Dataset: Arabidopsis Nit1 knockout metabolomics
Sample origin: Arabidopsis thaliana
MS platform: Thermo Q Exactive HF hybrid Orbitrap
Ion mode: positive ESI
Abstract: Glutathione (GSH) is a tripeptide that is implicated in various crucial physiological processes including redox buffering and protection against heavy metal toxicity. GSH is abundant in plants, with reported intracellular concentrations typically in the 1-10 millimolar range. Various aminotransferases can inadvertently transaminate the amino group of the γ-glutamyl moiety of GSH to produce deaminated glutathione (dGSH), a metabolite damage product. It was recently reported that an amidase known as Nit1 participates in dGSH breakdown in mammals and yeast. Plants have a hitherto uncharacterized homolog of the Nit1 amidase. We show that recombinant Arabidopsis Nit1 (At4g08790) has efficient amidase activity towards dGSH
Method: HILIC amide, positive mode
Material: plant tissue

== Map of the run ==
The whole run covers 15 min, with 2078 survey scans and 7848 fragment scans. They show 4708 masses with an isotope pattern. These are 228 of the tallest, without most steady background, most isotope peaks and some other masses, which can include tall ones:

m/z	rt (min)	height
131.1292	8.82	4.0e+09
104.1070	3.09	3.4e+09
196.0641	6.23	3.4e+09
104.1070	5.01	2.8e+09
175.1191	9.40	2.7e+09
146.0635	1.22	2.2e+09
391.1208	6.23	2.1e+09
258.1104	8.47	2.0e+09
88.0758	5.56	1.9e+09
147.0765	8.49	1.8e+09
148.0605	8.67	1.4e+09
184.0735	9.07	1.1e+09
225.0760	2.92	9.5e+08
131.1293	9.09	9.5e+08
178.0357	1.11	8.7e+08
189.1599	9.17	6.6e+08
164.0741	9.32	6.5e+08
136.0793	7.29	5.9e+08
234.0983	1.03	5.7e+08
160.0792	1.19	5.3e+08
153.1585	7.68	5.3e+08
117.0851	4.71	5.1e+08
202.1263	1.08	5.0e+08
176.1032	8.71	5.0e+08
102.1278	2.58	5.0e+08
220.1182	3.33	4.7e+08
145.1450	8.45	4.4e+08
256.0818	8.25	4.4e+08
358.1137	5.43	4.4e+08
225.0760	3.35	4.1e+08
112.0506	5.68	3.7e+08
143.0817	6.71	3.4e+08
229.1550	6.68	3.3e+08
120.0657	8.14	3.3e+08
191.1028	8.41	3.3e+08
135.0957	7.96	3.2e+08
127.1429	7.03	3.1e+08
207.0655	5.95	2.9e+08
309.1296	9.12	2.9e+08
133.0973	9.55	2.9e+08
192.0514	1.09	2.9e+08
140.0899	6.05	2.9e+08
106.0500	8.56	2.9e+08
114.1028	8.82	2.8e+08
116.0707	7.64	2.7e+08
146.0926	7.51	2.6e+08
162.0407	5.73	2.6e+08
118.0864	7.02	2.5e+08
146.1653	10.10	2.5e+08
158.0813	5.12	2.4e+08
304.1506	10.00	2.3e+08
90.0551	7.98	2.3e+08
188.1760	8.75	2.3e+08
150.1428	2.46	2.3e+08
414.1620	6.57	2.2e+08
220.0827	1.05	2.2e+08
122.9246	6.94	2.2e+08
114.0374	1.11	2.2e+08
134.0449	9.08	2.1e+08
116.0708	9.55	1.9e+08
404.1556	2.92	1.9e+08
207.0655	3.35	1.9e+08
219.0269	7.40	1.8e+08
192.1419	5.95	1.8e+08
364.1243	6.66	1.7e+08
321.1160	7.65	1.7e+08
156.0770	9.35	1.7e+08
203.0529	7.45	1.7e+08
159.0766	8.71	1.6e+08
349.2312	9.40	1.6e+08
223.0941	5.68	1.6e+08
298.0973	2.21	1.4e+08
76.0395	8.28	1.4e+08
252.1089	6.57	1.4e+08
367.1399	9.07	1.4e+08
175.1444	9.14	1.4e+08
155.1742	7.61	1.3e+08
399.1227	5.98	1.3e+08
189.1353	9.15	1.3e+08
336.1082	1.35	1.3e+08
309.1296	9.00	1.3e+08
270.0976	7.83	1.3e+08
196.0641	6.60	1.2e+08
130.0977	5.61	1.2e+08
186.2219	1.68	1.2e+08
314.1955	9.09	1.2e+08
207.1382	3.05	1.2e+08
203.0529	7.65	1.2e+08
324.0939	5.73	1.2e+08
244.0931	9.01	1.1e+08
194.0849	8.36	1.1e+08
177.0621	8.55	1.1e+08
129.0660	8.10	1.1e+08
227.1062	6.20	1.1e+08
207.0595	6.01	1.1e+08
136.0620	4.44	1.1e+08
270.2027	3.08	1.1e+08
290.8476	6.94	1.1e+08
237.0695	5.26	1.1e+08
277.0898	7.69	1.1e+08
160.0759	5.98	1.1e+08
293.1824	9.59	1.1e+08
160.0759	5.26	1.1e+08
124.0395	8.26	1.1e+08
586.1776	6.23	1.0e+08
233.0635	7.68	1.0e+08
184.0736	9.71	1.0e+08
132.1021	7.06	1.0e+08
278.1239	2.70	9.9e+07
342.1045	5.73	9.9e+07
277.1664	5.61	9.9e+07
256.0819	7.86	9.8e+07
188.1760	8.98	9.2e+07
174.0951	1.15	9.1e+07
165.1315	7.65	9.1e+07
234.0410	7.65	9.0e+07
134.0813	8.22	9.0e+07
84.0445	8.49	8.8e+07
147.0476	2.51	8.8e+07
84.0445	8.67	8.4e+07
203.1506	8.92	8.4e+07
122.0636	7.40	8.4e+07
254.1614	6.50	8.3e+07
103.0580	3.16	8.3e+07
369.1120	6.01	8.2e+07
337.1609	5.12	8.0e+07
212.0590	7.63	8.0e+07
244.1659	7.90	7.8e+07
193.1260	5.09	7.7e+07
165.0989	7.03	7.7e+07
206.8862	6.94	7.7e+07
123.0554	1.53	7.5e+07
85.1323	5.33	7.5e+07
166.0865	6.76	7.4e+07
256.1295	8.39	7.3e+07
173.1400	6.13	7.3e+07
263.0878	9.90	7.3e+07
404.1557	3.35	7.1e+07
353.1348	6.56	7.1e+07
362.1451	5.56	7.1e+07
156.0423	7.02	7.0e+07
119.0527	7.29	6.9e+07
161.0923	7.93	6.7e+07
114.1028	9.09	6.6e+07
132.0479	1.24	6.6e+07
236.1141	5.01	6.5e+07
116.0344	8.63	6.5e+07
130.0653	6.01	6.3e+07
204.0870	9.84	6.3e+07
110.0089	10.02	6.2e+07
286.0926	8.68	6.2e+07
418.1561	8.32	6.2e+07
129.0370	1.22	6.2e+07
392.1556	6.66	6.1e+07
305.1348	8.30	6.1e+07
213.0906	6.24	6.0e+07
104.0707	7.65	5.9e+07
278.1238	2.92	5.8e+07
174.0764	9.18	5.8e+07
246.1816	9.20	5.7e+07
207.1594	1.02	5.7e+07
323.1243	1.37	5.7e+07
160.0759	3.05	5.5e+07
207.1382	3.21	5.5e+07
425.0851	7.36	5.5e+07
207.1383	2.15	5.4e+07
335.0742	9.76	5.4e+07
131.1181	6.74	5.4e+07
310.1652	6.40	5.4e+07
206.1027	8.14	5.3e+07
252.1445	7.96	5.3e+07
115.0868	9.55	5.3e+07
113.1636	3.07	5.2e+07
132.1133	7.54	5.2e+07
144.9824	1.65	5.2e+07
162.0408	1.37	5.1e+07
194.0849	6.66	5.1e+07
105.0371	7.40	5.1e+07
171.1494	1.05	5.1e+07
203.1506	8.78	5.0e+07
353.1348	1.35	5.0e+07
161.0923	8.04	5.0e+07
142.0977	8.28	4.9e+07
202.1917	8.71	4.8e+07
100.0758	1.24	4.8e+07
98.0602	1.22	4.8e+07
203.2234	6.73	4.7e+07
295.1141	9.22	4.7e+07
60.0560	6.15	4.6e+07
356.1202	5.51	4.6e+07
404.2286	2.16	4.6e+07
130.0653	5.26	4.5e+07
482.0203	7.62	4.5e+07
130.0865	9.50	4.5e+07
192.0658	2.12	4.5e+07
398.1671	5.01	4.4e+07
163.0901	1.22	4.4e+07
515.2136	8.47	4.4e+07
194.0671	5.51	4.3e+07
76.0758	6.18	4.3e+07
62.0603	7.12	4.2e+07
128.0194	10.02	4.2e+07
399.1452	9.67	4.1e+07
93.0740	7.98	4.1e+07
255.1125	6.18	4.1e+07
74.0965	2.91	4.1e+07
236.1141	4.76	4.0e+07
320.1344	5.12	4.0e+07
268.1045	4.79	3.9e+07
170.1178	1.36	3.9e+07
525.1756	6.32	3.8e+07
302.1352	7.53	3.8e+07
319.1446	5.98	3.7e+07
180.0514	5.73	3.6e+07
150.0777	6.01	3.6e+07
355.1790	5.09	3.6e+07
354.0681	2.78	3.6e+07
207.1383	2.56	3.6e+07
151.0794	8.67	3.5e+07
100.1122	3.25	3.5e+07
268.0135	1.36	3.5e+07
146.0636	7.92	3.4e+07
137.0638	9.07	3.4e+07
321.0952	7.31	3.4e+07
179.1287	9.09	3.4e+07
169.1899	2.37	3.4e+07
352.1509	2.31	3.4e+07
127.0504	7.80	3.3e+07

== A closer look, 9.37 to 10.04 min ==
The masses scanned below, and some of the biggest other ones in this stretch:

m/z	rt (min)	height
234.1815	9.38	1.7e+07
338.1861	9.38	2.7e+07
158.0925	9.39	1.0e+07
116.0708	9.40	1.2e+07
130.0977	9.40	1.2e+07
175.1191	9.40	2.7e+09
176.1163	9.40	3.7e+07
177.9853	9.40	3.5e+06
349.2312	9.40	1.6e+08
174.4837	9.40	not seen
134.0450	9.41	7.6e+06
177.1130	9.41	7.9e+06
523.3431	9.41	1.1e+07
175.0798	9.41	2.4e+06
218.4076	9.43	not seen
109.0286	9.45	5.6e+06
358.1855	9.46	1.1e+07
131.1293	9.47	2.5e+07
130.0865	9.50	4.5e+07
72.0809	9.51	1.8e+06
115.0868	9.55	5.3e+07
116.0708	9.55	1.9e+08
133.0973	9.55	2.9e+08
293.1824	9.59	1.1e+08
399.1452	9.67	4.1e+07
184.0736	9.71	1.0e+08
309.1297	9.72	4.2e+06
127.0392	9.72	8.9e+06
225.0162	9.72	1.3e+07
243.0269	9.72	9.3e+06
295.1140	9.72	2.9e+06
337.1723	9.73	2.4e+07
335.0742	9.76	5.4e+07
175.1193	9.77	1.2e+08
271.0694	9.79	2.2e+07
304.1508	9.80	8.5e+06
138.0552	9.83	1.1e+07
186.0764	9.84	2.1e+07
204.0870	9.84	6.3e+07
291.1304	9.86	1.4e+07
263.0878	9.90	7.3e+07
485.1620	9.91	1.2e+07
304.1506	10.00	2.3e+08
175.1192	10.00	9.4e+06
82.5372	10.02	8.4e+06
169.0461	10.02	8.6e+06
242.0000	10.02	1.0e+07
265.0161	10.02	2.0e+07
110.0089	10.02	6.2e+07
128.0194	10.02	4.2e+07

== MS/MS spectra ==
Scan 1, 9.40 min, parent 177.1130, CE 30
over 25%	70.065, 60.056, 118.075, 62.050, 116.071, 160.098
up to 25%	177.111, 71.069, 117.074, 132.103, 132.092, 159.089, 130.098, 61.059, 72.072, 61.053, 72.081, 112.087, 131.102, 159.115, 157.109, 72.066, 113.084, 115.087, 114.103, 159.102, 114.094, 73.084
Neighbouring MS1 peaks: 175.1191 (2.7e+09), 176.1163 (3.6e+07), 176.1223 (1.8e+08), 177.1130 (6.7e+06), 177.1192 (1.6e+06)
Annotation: Fragments with one fitting formula: 112.087 C5H10N3+, 72.081 C4H10N+, 70.065 C4H8N+. The spectrum may be mixed.

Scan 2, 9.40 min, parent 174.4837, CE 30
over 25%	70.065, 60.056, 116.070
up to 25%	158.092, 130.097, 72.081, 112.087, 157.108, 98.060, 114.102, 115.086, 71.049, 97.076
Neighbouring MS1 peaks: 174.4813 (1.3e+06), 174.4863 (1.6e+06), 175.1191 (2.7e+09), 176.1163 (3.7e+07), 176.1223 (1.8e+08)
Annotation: No confident match or formula.

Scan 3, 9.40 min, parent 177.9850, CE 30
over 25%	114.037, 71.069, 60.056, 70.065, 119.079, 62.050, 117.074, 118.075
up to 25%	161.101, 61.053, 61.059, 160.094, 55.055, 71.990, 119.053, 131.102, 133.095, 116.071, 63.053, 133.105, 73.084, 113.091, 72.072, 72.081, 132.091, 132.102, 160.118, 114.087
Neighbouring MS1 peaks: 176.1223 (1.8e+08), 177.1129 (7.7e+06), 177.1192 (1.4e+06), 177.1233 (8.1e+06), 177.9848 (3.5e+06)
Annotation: Unknown.

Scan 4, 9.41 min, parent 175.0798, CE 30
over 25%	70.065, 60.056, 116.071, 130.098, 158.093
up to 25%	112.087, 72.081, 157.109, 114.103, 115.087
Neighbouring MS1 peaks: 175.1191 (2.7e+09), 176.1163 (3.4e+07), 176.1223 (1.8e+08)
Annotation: Best ion formula, uncertain: C7H12NO4+. What was isolated is the M+1 isotope of that ion. Confidence 0.74. The spectrum may be mixed.

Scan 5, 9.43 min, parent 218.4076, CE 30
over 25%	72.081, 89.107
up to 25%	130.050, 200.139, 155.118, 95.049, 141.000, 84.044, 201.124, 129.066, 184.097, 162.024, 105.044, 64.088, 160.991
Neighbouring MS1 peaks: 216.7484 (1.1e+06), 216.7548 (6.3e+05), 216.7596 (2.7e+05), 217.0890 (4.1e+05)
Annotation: Unassigned.

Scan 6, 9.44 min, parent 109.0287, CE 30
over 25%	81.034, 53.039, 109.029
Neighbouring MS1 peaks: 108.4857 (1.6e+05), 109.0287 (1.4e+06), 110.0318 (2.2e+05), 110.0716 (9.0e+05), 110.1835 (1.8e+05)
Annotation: Composition C6H5O2+; not identified further. Confidence 0.99.
Fragment ions:
53.039 C4H5+ (C2O2 lost)
81.034 C5H5O+ (CO lost)
109.029 C6H5O2+ precursor

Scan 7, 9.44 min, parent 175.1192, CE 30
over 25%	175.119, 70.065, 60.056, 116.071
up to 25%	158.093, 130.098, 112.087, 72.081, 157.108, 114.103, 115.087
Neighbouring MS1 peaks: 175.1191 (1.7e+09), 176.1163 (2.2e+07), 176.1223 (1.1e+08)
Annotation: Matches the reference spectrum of Arginine. Formula C6H14N4O2, ion [M+H]+, structure NC(N)=NCCCC(N)C(=O)O.
Fragment ions:
70.065 C4H8N+
72.081 C4H10N+
112.087 C5H10N3+ (CH5NO2 lost)
114.103 C5H12N3+ (CH3NO2 lost)
115.087 C5H11N2O+ (CH4N2O lost)
116.071 C5H10NO2+ (*CCCC(N)C(=O)O)
130.098 C5H12N3O+ (CH3NO lost)
157.108 C6H13N4O+ (H2O lost)
158.093 C6H12N3O2+ (NH3 lost)
175.119 C6H15N4O2+ precursor

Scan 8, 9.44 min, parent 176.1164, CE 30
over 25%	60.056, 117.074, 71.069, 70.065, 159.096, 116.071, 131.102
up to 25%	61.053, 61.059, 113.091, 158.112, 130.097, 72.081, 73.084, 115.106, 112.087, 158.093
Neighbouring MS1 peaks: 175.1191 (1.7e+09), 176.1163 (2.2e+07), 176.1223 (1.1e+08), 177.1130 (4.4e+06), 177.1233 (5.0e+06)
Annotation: Fragments with one fitting formula: 116.071 C5H10NO2+, 72.081 C4H10N+, 70.065 C4H8N+. The spectrum may be mixed.

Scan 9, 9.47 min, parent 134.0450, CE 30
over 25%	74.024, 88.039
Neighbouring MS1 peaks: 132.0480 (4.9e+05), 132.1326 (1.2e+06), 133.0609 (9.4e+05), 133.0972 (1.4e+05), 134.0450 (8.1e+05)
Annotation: [M+H]+ of C4H7NO4: Aspartic acid, NC(CC(=O)O)C(=O)O. Confidence 0.93.
Possible structures for C4H7NO4 [M+H]+ (probability):
93% Aspartic acid, NC(CC(=O)O)C(=O)O
7% something else
Fragment ions:
74.024 C2H4NO2+ (C2H4O2 lost)
88.039 C3H6NO2+ (CH2O2 lost)

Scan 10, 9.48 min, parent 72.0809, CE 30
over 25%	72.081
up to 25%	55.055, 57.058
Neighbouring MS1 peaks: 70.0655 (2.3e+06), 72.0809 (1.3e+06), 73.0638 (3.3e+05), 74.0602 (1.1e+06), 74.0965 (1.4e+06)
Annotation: Composition C4H10N+; not identified further. May be an in-source fragment. Confidence 1.00.
Fragment ions:
55.055 C4H7+ (NH3 lost)
72.081 C4H10N+ precursor

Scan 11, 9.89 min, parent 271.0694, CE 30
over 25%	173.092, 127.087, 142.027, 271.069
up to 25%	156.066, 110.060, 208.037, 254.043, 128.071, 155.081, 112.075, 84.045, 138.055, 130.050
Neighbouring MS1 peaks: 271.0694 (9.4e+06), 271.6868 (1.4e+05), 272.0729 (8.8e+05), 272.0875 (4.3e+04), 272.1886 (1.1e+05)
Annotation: Likely formula C7H15N2O7P ([M+H]+, ion C7H16N2O7P+). Confidence 1.00.
Possible structures for C7H15N2O7P [M+H]+ (probability):
18% NC(CCC(=O)NCCOP(=O)(O)O)C(=O)O (in silico)
4% NC(=O)CCC(NCCOP(=O)(O)O)C(=O)O (in silico)
78% something else
Fragment ions:
110.060 C6H8NO+
127.087 C6H11N2O+
128.071 C6H10NO2+
142.027 C2H9NO4P+
173.092 C7H13N2O3+ (H3PO4 lost)
208.037 C6H11NO5P+ (CH5NO2 lost)
254.043 C7H13NO7P+ (NH3 lost)
271.069 C7H16N2O7P+ precursor

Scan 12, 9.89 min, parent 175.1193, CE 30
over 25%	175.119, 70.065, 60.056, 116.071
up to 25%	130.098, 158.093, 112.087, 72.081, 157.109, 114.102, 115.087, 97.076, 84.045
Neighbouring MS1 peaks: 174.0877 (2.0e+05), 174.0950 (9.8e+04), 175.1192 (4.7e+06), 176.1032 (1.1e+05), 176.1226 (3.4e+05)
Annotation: [M+H]+, C6H14N4O2, NC(N)=NCCCC(N)C(=O)O, Arginine [level 2]. Class: Organic acids and derivatives > Carboxylic acids and derivatives.
Fragment ions:
70.065 C4H8N+
72.081 C4H10N+
112.087 C5H10N3+ (CH5NO2 lost)
114.102 C5H12N3+ (CH3NO2 lost)
115.087 C5H11N2O+ (CH4N2O lost)
116.071 C5H10NO2+ (*CCCC(N)C(=O)O)
130.098 C5H12N3O+ (CH3NO lost)
157.109 C6H13N4O+ (H2O lost)
158.093 C6H12N3O2+ (NH3 lost)
175.119 C6H15N4O2+ precursor

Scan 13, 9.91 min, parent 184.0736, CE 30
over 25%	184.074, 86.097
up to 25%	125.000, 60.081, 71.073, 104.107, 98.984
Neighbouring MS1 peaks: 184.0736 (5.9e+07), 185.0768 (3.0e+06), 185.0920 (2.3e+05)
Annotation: Composition C5H15NO4P+; not identified further. Confidence 1.00.
Fragment ions:
60.081 C3H10N+
86.097 C5H12N+ (H3PO4 lost)
125.000 C2H6O4P+ (C3H9N lost)
184.074 C5H15NO4P+ precursor

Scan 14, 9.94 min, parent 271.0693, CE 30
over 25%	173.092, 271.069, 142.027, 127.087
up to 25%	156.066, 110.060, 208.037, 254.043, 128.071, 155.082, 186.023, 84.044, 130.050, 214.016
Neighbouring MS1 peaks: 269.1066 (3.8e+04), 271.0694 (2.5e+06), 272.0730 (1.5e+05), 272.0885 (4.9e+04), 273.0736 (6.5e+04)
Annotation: Likely formula C7H15N2O7P ([M+H]+, ion C7H16N2O7P+). Confidence 1.00. Class: Carboxylic acids and derivatives.
Possible structures for C7H15N2O7P [M+H]+ (probability):
18% NC(CCC(=O)NCCOP(=O)(O)O)C(=O)O (in silico)
4% NC(=O)CCC(NCCOP(=O)(O)O)C(=O)O (in silico)
78% something else
Fragment ions:
110.060 C6H8NO+
127.087 C6H11N2O+
128.071 C6H10NO2+
142.027 C2H9NO4P+
173.092 C7H13N2O3+ (H3PO4 lost)
208.037 C6H11NO5P+ (CH5NO2 lost)
254.043 C7H13NO7P+ (NH3 lost)
271.069 C7H16N2O7P+ precursor

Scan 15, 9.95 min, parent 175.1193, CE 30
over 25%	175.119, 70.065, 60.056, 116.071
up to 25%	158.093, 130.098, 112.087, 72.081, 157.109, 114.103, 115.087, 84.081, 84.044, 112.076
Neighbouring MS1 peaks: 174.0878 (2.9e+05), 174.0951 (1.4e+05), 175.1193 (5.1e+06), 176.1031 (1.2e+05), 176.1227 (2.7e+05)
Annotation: Neutral formula C6H14N4O2 ([M+H]+); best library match Arginine, SMILES N(CCCC(N)C(=O)O)=C(N)N. Class: Carboxylic acids and derivatives.
Fragment ions:
70.065 C4H8N+
72.081 C4H10N+
112.087 C5H10N3+ (CH5NO2 lost)
114.103 C5H12N3+ (CH3NO2 lost)
115.087 C5H11N2O+ (CH4N2O lost)
116.071 C5H10NO2+ (*CCCC(N)C(=O)O)
130.098 C5H12N3O+ (CH3NO lost)
157.109 C6H13N4O+ (H2O lost)
158.093 C6H12N3O2+ (NH3 lost)
175.119 C6H15N4O2+ precursor

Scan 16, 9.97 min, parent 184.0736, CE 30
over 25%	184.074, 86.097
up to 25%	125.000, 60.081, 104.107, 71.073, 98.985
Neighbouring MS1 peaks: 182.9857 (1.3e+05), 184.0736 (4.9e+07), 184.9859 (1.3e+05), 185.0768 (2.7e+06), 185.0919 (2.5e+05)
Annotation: Composition C5H15NO4P+; not identified further. Confidence 1.00.
Fragment ions:
60.081 C3H10N+
86.097 C5H12N+ (H3PO4 lost)
125.000 C2H6O4P+ (C3H9N lost)
184.074 C5H15NO4P+ precursor

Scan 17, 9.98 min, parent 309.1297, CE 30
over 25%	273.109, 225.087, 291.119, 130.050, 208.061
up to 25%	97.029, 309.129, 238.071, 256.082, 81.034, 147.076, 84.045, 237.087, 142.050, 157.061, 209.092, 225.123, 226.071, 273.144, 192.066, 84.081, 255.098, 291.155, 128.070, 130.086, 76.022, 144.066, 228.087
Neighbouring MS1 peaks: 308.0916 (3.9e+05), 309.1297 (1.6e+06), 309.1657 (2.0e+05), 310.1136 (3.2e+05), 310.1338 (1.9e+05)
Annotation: Likely formula C11H20N2O8 ([M+H]+, ion C11H21N2O8+). Confidence 0.99. Class: Carboxylic acids and derivatives.
Possible structures for C11H20N2O8 [M+H]+ (probability):
45% NC(=O)CCC(NCC(=O)C(O)C(O)C(O)CO)C(=O)O
3% NC(=O)CCC(NC(C=O)C(O)C(O)C(O)CO)C(=O)O (in silico)
52% something else
Fragment ions:
81.034 C5H5O+
84.045 C4H6NO+
84.081 C5H10N+
97.029 C5H5O2+
128.070 C6H10NO2+
130.050 C5H8NO3+
130.086 C6H12NO2+
142.050 C6H8NO3+
144.066 C6H10NO3+
147.076 C5H11N2O3+
157.061 C6H9N2O3+
192.066 C10H10NO3+
208.061 C10H10NO4+
209.092 C10H13N2O3+
225.087 C10H13N2O4+
226.071 C10H12NO5+
228.087 C10H14NO5+
237.087 C11H13N2O4+
238.071 C11H12NO5+
255.098 C11H15N2O5+ (3 H2O lost)
256.082 C11H14NO6+ (2 H2O + NH3 lost)
273.109 C11H17N2O6+ (2 H2O lost)
291.119 C11H19N2O7+ (H2O lost)
309.129 C11H21N2O8+ precursor

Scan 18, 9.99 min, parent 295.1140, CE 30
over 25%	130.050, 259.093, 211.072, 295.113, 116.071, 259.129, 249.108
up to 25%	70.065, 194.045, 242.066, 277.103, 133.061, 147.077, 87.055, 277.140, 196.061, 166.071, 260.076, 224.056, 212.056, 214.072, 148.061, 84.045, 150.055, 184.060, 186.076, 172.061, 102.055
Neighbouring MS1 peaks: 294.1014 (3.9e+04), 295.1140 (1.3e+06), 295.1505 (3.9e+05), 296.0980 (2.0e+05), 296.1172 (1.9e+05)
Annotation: Composition C10H19N2O8+; not identified further. Confidence 1.00. Class: Carboxylic acids and derivatives.
Fragment ions:
70.065 C4H8N+
84.045 C4H6NO+
87.055 C3H7N2O+
102.055 C4H8NO2+
116.071 C5H10NO2+
130.050 C5H8NO3+
133.061 C4H9N2O3+
147.077 C5H11N2O3+
148.061 C5H10NO4+
150.055 C8H8NO2+
166.071 C5H12NO5+
172.061 C7H10NO4+
184.060 C8H10NO4+
186.076 C8H12NO4+
194.045 C9H8NO4+
196.061 C9H10NO4+
211.072 C9H11N2O4+
212.056 C9H10NO5+
214.072 C9H12NO5+
224.056 C10H10NO5+
242.066 C10H12NO6+ (2 H2O + NH3 lost)
249.108 C9H17N2O6+ (CH2O2 lost)
259.093 C10H15N2O6+ (2 H2O lost)
260.076 C10H14NO7+ (H2O + NH3 lost)
277.103 C10H17N2O7+ (H2O lost)
295.113 C10H19N2O8+ precursor

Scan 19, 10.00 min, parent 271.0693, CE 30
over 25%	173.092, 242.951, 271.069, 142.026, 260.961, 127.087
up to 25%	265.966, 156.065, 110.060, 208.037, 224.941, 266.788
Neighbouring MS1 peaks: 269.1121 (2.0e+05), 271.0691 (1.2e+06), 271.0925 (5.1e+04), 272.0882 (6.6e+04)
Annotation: Likely formula C7H15N2O7P ([M+H]+, ion C7H16N2O7P+). Confidence 0.99.
Possible structures for C7H15N2O7P [M+H]+ (probability):
17% NC(CCC(=O)NCCOP(=O)(O)O)C(=O)O (in silico)
83% something else
Fragment ions:
110.060 C6H8NO+
127.087 C6H11N2O+
142.026 C2H9NO4P+
173.092 C7H13N2O3+ (H3PO4 lost)
208.037 C6H11NO5P+ (CH5NO2 lost)
271.069 C7H16N2O7P+ precursor

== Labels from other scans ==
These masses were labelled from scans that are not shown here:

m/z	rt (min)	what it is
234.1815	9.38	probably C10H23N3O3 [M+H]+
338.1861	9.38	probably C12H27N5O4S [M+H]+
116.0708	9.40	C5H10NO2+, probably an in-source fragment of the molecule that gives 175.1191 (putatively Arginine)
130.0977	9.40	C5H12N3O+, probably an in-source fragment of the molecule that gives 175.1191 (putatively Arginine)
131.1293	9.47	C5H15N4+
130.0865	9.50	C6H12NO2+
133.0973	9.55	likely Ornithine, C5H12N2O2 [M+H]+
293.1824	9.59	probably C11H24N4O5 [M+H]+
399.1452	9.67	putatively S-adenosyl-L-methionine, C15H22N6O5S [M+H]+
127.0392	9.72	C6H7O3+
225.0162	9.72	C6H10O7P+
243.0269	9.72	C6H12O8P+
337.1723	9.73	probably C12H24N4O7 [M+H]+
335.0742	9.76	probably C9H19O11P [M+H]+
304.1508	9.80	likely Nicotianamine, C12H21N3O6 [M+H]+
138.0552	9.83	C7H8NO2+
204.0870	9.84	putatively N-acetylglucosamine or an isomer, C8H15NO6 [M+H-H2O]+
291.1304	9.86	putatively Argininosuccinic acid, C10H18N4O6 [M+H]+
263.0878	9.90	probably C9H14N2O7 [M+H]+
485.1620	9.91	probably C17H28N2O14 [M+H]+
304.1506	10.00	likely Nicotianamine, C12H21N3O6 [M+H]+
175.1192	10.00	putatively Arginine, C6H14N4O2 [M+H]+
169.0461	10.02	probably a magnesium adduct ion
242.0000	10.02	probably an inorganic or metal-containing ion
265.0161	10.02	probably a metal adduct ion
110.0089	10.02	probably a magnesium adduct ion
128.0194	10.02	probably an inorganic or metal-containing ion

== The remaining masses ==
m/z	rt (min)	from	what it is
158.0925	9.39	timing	probably [M+H-NH3]+ of the molecule that gives 175.1191 (putatively Arginine)
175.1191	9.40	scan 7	putatively Arginine, C6H14N4O2 [M+H]+
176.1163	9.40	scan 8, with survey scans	probably an isotope peak of 175.1191
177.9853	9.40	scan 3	unassigned
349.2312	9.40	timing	probably [2M+H]+ of the molecule that gives 175.1191 (putatively Arginine)
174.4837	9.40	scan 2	unassigned
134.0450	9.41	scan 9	Aspartic acid, C4H7NO4 [M+H]+
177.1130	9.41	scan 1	unassigned
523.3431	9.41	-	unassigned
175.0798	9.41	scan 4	perhaps an isotope peak of C7H12NO4+
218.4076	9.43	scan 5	unassigned
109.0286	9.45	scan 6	C6H5O2+
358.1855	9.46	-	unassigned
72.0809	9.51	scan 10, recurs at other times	C4H10N+ (perhaps background, or a peak's tail)
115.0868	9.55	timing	probably [M+H-H2O]+ of the molecule that gives 133.0973 (likely Ornithine)
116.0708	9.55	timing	probably [M+H-NH3]+ of the molecule that gives 133.0973 (likely Ornithine)
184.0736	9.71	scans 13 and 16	C5H15NO4P+
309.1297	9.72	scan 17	probably C11H20N2O8 [M+H]+
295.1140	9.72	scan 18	C10H19N2O8+
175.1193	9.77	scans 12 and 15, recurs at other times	putatively Arginine, C6H14N4O2 [M+H]+ (perhaps background, or a peak's tail)
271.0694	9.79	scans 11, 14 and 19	probably C7H15N2O7P [M+H]+
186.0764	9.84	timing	probably [M+H-2H2O]+ of the molecule that gives 204.0870 (putatively N-acetylglucosamine or an isomer)
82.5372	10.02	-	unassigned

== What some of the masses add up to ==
- At 9.40 min, 5 masses probably come from one molecule, putatively Arginine (C6H14N4O2): 175.1191 [M+H]+, 349.2312 [2M+H]+, 158.0925 [M+H-NH3]+, 116.0708 fragment and 130.0977 fragment.
- At 9.55 min, 3 masses probably come from one molecule, likely Ornithine (C5H12N2O2): 133.0973 [M+H]+, 115.0868 [M+H-H2O]+ and 116.0708 [M+H-NH3]+.
- At 9.84 min, 2 masses probably come from one molecule, putatively N-acetylglucosamine or an isomer (C8H15NO6): 204.0870 [M+H-H2O]+ and 186.0764 [M+H-2H2O]+.